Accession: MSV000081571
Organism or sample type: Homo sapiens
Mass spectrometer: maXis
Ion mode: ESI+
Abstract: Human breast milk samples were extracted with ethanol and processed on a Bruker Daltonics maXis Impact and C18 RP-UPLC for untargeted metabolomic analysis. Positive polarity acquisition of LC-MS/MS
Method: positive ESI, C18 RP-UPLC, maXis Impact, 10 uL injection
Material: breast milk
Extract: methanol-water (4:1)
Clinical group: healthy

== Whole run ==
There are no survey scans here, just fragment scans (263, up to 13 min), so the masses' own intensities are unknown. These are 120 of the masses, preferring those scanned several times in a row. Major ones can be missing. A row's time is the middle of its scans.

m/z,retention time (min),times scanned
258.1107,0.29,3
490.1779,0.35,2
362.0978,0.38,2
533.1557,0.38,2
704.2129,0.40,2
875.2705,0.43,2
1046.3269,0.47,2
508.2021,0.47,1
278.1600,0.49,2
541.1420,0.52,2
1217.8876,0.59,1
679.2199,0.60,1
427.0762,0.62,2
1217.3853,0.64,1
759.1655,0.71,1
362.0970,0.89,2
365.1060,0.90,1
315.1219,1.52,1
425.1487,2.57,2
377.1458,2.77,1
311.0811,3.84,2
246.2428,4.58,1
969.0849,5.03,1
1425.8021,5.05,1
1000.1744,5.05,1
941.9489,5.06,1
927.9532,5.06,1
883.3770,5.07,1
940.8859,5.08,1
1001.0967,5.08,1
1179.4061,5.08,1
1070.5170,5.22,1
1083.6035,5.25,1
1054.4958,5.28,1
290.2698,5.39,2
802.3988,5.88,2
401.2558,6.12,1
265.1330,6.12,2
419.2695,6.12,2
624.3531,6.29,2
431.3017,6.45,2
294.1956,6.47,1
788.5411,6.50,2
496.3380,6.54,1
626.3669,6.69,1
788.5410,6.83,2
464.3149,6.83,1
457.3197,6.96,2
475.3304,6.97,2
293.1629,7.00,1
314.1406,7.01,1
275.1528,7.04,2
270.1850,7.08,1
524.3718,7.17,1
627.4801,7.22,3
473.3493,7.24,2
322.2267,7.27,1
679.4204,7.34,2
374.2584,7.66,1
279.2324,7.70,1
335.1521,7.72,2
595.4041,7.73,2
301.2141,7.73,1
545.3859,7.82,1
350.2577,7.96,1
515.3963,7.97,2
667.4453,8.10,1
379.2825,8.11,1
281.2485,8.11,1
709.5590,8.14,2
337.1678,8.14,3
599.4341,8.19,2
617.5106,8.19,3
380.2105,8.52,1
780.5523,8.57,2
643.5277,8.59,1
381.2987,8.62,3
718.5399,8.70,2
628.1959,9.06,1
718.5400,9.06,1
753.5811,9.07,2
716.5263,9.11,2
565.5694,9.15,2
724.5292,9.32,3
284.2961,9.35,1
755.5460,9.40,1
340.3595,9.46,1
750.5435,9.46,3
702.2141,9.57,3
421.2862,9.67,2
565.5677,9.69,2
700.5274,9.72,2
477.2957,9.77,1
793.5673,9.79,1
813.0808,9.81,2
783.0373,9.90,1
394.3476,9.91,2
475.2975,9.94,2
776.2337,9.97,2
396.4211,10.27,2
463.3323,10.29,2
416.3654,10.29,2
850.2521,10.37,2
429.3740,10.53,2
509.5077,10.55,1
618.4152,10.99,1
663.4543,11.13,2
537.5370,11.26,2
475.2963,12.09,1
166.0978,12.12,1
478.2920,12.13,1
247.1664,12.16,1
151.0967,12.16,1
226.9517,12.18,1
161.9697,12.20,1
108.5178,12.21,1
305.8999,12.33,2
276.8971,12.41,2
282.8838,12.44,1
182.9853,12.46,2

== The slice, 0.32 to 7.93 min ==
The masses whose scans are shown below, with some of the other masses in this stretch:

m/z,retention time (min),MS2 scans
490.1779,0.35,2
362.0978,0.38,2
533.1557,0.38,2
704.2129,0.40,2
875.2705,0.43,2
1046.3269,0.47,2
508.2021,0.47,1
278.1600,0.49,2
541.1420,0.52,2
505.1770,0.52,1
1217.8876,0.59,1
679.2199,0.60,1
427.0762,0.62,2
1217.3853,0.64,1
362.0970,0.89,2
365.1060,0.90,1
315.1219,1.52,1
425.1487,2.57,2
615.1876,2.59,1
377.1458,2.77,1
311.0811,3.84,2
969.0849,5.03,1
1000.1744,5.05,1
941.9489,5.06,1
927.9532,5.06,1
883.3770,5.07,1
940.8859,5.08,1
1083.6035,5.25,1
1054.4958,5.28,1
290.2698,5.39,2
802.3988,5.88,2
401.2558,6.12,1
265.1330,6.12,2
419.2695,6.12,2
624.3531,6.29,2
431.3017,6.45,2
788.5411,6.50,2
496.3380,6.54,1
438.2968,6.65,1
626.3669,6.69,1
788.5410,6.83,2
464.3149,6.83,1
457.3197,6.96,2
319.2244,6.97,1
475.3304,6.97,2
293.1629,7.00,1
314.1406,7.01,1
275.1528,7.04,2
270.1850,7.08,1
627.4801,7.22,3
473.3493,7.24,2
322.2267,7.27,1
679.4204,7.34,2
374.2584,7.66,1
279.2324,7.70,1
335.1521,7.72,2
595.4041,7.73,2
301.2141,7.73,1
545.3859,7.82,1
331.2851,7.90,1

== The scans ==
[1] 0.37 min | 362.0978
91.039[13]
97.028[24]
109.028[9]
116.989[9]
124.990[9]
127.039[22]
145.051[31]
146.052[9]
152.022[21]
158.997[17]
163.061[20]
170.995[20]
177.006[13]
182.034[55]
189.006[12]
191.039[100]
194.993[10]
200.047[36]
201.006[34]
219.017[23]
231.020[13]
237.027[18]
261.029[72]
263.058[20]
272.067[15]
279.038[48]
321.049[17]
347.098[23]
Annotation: Mass differences fit C6H12O6 to 182.034. Small ions: 127.039 C6H7O3+, 91.039 C3H7O3+.

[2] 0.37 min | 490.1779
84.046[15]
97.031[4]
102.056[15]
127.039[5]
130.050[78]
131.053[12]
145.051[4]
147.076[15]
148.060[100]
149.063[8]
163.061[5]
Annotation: Likely magnesium adduct ion: MgC17H30N4O11+.

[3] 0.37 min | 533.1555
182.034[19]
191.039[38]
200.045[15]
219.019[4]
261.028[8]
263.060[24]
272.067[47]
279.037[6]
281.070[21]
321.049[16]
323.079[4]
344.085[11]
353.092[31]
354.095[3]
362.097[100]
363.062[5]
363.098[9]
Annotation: Mass differences fit C6H12O6 to 353.092. Candidate ion formulas, none certain: C20H29N4O11S+, score 0.09.

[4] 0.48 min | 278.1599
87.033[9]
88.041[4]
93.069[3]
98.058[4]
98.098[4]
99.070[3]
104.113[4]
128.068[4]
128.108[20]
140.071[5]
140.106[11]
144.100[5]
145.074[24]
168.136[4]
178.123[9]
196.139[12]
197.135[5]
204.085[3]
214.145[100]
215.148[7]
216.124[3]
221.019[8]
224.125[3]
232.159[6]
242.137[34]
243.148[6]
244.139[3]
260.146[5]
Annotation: Ion formula C12H24NO6+; adduct and structure open. This scan alone may not settle the call.
Annotated peaks: 214.145 C11H20NO3+; 178.123 C11H16NO+; 140.071 C7H10NO2+; 128.108 C7H14NO+

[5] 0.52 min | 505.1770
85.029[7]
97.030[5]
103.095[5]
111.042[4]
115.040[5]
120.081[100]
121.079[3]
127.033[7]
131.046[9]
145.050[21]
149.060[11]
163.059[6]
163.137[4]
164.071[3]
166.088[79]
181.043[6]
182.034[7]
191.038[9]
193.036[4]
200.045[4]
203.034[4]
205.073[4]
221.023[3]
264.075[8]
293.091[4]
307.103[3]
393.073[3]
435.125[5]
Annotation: Small ions: 120.081 C8H10N+, 85.029 C4H5O2+. Commonly read as 120.081 (phenylalanine immonium), though other structures fit.

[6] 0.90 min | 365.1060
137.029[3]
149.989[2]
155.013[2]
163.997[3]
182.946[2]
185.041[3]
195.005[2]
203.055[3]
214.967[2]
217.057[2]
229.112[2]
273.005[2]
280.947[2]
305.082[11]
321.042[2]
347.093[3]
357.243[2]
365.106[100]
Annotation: Ion C12H22NaO11+, likely [M+Na]+ of C12H22O11; structure open.

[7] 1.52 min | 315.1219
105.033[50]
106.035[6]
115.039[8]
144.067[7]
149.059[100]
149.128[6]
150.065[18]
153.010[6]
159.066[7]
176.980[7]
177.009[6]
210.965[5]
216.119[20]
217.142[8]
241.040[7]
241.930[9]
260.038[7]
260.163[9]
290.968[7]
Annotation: Likely Diethylene glycol dibenzoate, O=C(OCCOCCOC(=O)c1ccccc1)c1ccccc1 (C18H18O5, [M+H]+). This scan alone may not settle the call.
Annotated peaks: 159.066 C7H11O4+; 149.059 C9H9O2+; 115.039 C5H7O3+; 105.033 C7H5O+ benzoyl
Candidates for C18H18O5 [M+H]+, with the chance of each: Diethylene glycol dibenzoate, O=C(OCCOCCOC(=O)c1ccccc1)c1ccccc1: 0.85; something else: 0.15

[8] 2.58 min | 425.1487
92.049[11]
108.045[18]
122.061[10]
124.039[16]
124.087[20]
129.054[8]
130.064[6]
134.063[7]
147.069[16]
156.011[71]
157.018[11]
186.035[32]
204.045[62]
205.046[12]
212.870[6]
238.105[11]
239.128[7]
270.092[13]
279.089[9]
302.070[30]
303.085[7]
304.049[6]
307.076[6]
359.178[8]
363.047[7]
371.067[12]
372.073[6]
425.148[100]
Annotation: Tentative composition C18H25N4O6S+.
Annotated peaks: 425.148 C18H25N4O6S+ (precursor); 307.076 C14H15N2O4S+; 302.070 C12H16NO6S+; 279.089 C11H19O6S+; 239.128 C13H19O4+; 238.105 C10H14N4O3+•; 186.035 C8H10O3S+•; 156.011 C6H6NO2S+; 147.069 C4H11N4S+; 134.063 C5H12NOS+; 129.054 C6H9O3+; 124.087 C6H10N3+; 124.039 C6H6NO2+; 122.061 C7H8NO+; 108.045 C6H6NO+; 92.049 C6H6N+
Candidates for C18H24N4O6S [M+H]+, with the chance of each: Cc1cc(C)nc(NS(=O)(=O)c2ccc(NC3OC(C)C(O)C(O)C3O)cc2)n1 (in silico): 0.15; something else: 0.85

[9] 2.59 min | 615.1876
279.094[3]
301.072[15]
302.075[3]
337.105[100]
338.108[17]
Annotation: Candidate ion formulas, none certain: C22H35N2O18+, score 0.10.

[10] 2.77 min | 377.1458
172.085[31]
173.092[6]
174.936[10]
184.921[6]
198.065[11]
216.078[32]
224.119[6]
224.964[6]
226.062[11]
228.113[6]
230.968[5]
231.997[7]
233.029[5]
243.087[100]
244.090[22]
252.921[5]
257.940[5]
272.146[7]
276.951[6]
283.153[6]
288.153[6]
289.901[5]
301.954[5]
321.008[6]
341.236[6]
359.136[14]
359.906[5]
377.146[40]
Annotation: [M+H]+ of C17H20N4O6; best candidate, uncertain: Riboflavin, Cc1cc2nc3c(=O)[nH]c(=O)nc-3n(CC(O)C(O)C(O)CO)c2cc1C. Class: Pteridines and derivatives.
Annotated peaks: 377.146 C17H21N4O6+ (precursor); 359.136 C17H19N4O5+; 228.113 C13H14N3O+; 226.062 C12H8N3O2+; 224.119 C14H14N3+; 216.078 C13H12O3+•; 173.092 C7H13N2O3+
Candidates for C17H20N4O6 [M+H]+, with the chance of each: Riboflavin, Cc1cc2nc3c(=O)[nH]c(=O)nc-3n(CC(O)C(O)C(O)CO)c2cc1C: 0.58; Cc1ccc2c(nc3c(=O)[nH]c(=O)nc-3n2CC(O)C(O)C(O)CO)c1C: 0.08; Cc1cc2nc3c(=O)n(O)c(=O)nc-3n(CC(O)C(O)CCO)c2cc1C (in silico): 0.05; something else: 0.29

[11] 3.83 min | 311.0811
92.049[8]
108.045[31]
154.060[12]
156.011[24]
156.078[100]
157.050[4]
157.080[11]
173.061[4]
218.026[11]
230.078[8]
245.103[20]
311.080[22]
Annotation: Likely Sulfadimethoxine, COc1cc(NS(=O)(=O)c2ccc(N)cc2)nc(OC)n1 (C12H14N4O4S, [M+H]+).
Annotated peaks: 311.080 C12H15N4O4S+ (precursor); 245.103 C12H13N4O2+; 218.026 C11H8NO2S+; 156.078 C6H10N3O2+; 156.011 C6H6NO2S+; 154.060 C6H8N3O2+; 108.045 C6H6NO+; 92.049 C6H6N+
Candidates for C12H14N4O4S [M+H]+, with the chance of each: Sulfadimethoxine, COc1cc(NS(=O)(=O)c2ccc(N)cc2)nc(OC)n1: 0.77; sulphamoprine, COc1cc(OC)nc(NS(=O)(=O)c2ccc(N)cc2)n1: 0.09; Sulfadoxine, COc1ncnc(NS(=O)(=O)c2ccc(N)cc2)c1OC: 0.05; something else: 0.09

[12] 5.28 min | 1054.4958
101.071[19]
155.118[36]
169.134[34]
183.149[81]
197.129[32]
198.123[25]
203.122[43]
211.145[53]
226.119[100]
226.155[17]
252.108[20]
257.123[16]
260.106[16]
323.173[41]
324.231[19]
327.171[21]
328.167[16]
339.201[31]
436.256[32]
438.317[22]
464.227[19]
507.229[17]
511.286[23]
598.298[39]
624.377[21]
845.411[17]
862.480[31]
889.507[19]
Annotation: Small ions: 169.134 C9H17N2O+, 155.118 C8H15N2O+, 101.071 C4H9N2O+.

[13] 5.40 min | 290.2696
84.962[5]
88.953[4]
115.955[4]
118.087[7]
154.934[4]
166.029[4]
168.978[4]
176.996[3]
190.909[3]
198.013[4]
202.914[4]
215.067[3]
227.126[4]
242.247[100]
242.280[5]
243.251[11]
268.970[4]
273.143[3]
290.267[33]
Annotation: Tentative composition C16H36NO3+. This scan alone may not settle the call.
Annotated peaks: 290.267 C16H36NO3+ (precursor); 242.247 C15H32NO+

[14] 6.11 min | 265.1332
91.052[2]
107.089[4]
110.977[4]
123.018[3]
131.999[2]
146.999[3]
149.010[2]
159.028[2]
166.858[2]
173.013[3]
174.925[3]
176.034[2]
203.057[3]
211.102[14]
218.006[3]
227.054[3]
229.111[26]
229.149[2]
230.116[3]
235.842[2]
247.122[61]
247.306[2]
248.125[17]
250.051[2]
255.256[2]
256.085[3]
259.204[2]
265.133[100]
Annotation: Tentative composition C17H17N2O+. This scan alone may not settle the call.
Annotated peaks: 265.133 C17H17N2O+ (precursor); 247.122 C17H15N2+

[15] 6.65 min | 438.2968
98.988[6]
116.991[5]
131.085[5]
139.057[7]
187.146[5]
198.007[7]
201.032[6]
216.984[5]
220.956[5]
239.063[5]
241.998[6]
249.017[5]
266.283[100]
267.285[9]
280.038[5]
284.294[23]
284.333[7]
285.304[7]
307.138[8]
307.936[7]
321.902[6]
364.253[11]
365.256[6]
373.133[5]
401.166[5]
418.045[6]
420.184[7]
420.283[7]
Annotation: Tentatively the lipid LPE O-16:1 (C21H44NO6P, [M+H]+).
Annotated peaks: 284.333 C19H42N+; 284.294 C18H38NO+; 266.283 C18H36N+; 201.032 C8H10O4P+; 131.085 C10H11+

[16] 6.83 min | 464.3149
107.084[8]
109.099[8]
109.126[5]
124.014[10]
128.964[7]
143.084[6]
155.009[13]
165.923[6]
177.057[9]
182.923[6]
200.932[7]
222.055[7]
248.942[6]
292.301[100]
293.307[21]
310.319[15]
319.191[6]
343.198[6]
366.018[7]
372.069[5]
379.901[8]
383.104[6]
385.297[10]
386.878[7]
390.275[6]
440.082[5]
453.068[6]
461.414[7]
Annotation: Ion C23H47NO6P+, likely [M+H]+ of C23H46NO6P; structure open. This scan alone may not settle the call.
Annotated peaks: 390.275 C20H41NO4P+; 292.301 C20H38N+

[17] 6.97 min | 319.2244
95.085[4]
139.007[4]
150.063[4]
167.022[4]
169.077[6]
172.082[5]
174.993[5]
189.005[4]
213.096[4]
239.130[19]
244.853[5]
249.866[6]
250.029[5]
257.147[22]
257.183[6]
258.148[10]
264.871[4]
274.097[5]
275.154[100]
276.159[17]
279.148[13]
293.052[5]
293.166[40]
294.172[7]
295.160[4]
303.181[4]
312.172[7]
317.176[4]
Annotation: Tentative composition C18H32NaO3+. This ion alone may not settle the call. Much of the strong signal is not assigned to this ion.

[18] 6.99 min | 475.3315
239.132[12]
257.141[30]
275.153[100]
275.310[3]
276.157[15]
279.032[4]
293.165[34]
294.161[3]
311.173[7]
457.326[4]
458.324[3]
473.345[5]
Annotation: Candidate ion formulas, none certain: C31H43N2O2+, score 0.29.

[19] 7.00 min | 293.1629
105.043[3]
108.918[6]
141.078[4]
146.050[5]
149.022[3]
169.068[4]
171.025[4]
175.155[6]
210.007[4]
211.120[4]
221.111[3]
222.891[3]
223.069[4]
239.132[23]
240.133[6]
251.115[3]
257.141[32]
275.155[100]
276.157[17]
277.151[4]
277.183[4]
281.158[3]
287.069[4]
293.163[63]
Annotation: Mass differences fit 2 H2O to 257.141, 3 H2O to 239.132.

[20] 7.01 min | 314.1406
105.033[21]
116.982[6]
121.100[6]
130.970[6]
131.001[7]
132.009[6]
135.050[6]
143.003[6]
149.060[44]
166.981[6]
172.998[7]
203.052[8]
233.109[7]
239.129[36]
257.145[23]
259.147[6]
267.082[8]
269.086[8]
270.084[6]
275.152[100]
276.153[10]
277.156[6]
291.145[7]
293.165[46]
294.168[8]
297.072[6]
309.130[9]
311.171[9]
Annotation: Tentative composition C18H20NO4+. This scan alone may not settle the call. Much of the strong signal is not assigned to this ion.

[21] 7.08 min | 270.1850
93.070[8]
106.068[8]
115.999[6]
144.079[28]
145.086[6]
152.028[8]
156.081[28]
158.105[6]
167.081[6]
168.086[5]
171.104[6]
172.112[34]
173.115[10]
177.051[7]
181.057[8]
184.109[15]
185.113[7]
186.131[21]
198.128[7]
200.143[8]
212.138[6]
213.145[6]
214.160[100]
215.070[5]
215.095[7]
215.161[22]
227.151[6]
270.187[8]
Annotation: Ion C18H24NO+, likely [M+H]+ of C18H23NO; structure open. This scan alone may not settle the call.
Annotated peaks: 270.187 C18H24NO+ (precursor); 214.160 C15H20N+; 200.143 C14H18N+; 198.128 C14H16N+; 172.112 C12H14N+; 156.081 C11H10N+; 93.070 C7H9+

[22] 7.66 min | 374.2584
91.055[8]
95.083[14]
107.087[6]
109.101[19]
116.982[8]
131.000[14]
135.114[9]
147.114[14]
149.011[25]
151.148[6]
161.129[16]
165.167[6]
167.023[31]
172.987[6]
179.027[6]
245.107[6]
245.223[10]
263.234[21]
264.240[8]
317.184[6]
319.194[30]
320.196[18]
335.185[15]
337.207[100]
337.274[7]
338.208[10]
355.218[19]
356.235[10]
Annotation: Small ions: 151.148 C11H19+, 109.101 C8H13+, 91.055 C7H7+.

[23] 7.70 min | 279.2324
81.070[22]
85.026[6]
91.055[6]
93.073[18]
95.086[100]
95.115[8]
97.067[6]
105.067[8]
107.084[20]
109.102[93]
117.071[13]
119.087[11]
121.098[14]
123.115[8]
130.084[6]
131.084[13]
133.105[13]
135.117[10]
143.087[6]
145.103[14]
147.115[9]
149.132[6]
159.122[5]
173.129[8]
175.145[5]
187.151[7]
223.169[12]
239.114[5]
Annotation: Ion formula C18H31O2+; adduct and structure open. This scan alone may not settle the call.
Annotated peaks: 223.169 C14H23O2+; 149.132 C11H17+; 135.117 C10H15+; 109.102 C8H13+; 95.086 C7H11+; 91.055 C7H7+; 81.070 C6H9+

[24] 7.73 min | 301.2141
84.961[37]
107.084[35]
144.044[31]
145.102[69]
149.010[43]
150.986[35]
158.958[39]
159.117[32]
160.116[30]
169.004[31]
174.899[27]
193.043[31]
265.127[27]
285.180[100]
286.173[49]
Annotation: Tentative composition C18H30NaO2+. This scan alone may not settle the call. Much of the strong signal is not assigned to this ion.

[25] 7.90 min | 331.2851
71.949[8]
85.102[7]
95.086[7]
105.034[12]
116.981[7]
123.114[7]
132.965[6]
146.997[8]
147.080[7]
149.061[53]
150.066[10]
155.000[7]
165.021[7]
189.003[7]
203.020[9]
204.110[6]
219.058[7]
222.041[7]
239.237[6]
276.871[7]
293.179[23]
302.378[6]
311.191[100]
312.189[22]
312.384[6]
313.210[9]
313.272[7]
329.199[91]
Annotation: Ion formula C19H39O4+; adduct and structure open. This scan alone may not settle the call. Much of the strong signal is not assigned to this ion.

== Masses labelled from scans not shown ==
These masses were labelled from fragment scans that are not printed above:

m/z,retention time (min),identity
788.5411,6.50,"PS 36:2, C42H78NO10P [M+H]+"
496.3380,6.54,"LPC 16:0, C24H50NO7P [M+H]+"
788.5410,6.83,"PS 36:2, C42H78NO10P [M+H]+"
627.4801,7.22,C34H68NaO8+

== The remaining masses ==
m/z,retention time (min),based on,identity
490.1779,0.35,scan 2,probably a magnesium adduct ion
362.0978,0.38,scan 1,not assigned
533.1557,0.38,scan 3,not assigned
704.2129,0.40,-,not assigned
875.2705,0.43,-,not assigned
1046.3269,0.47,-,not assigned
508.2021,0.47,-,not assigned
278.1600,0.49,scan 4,probably C12H24NO6+
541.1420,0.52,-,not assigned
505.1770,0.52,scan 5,not assigned
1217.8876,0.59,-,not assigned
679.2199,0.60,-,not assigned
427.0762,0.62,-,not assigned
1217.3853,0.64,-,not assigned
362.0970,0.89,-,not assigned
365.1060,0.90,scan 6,probably C12H22O11 [M+Na]+
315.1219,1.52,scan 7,"likely Diethylene glycol dibenzoate, C18H18O5 [M+H]+, usually a lab contaminant"
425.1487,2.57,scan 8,tentatively C18H25N4O6S+
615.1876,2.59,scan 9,not assigned
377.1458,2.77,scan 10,"tentatively Riboflavin, C17H20N4O6 [M+H]+"
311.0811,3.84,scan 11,"likely Sulfadimethoxine, C12H14N4O4S [M+H]+, often an added standard"
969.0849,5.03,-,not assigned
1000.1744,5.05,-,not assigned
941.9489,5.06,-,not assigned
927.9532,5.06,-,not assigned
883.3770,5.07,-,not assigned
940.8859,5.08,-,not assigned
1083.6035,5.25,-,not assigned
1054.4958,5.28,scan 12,not assigned
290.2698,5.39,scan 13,tentatively C16H36NO3+
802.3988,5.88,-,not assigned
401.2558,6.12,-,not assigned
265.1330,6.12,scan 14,tentatively C17H17N2O+
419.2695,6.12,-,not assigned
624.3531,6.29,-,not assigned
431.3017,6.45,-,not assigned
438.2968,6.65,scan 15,"tentatively LPE O-16:1, C21H44NO6P [M+H]+"
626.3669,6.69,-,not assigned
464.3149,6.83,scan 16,probably C23H46NO6P [M+H]+
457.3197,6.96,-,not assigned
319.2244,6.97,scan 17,tentatively C18H32NaO3+ (the spectrum may be mixed)
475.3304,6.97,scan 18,not assigned
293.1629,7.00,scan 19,not assigned
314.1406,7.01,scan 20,tentatively C18H20NO4+ (the spectrum may be mixed)
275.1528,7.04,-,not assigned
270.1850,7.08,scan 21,probably C18H23NO [M+H]+
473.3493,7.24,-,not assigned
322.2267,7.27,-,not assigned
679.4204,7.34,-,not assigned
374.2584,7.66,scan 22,not assigned
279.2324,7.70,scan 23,probably C18H31O2+
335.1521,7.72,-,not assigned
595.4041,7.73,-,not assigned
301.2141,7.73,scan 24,tentatively C18H30NaO2+ (the spectrum may be mixed)
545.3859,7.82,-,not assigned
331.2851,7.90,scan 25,probably C19H39O4+ (the spectrum may be mixed)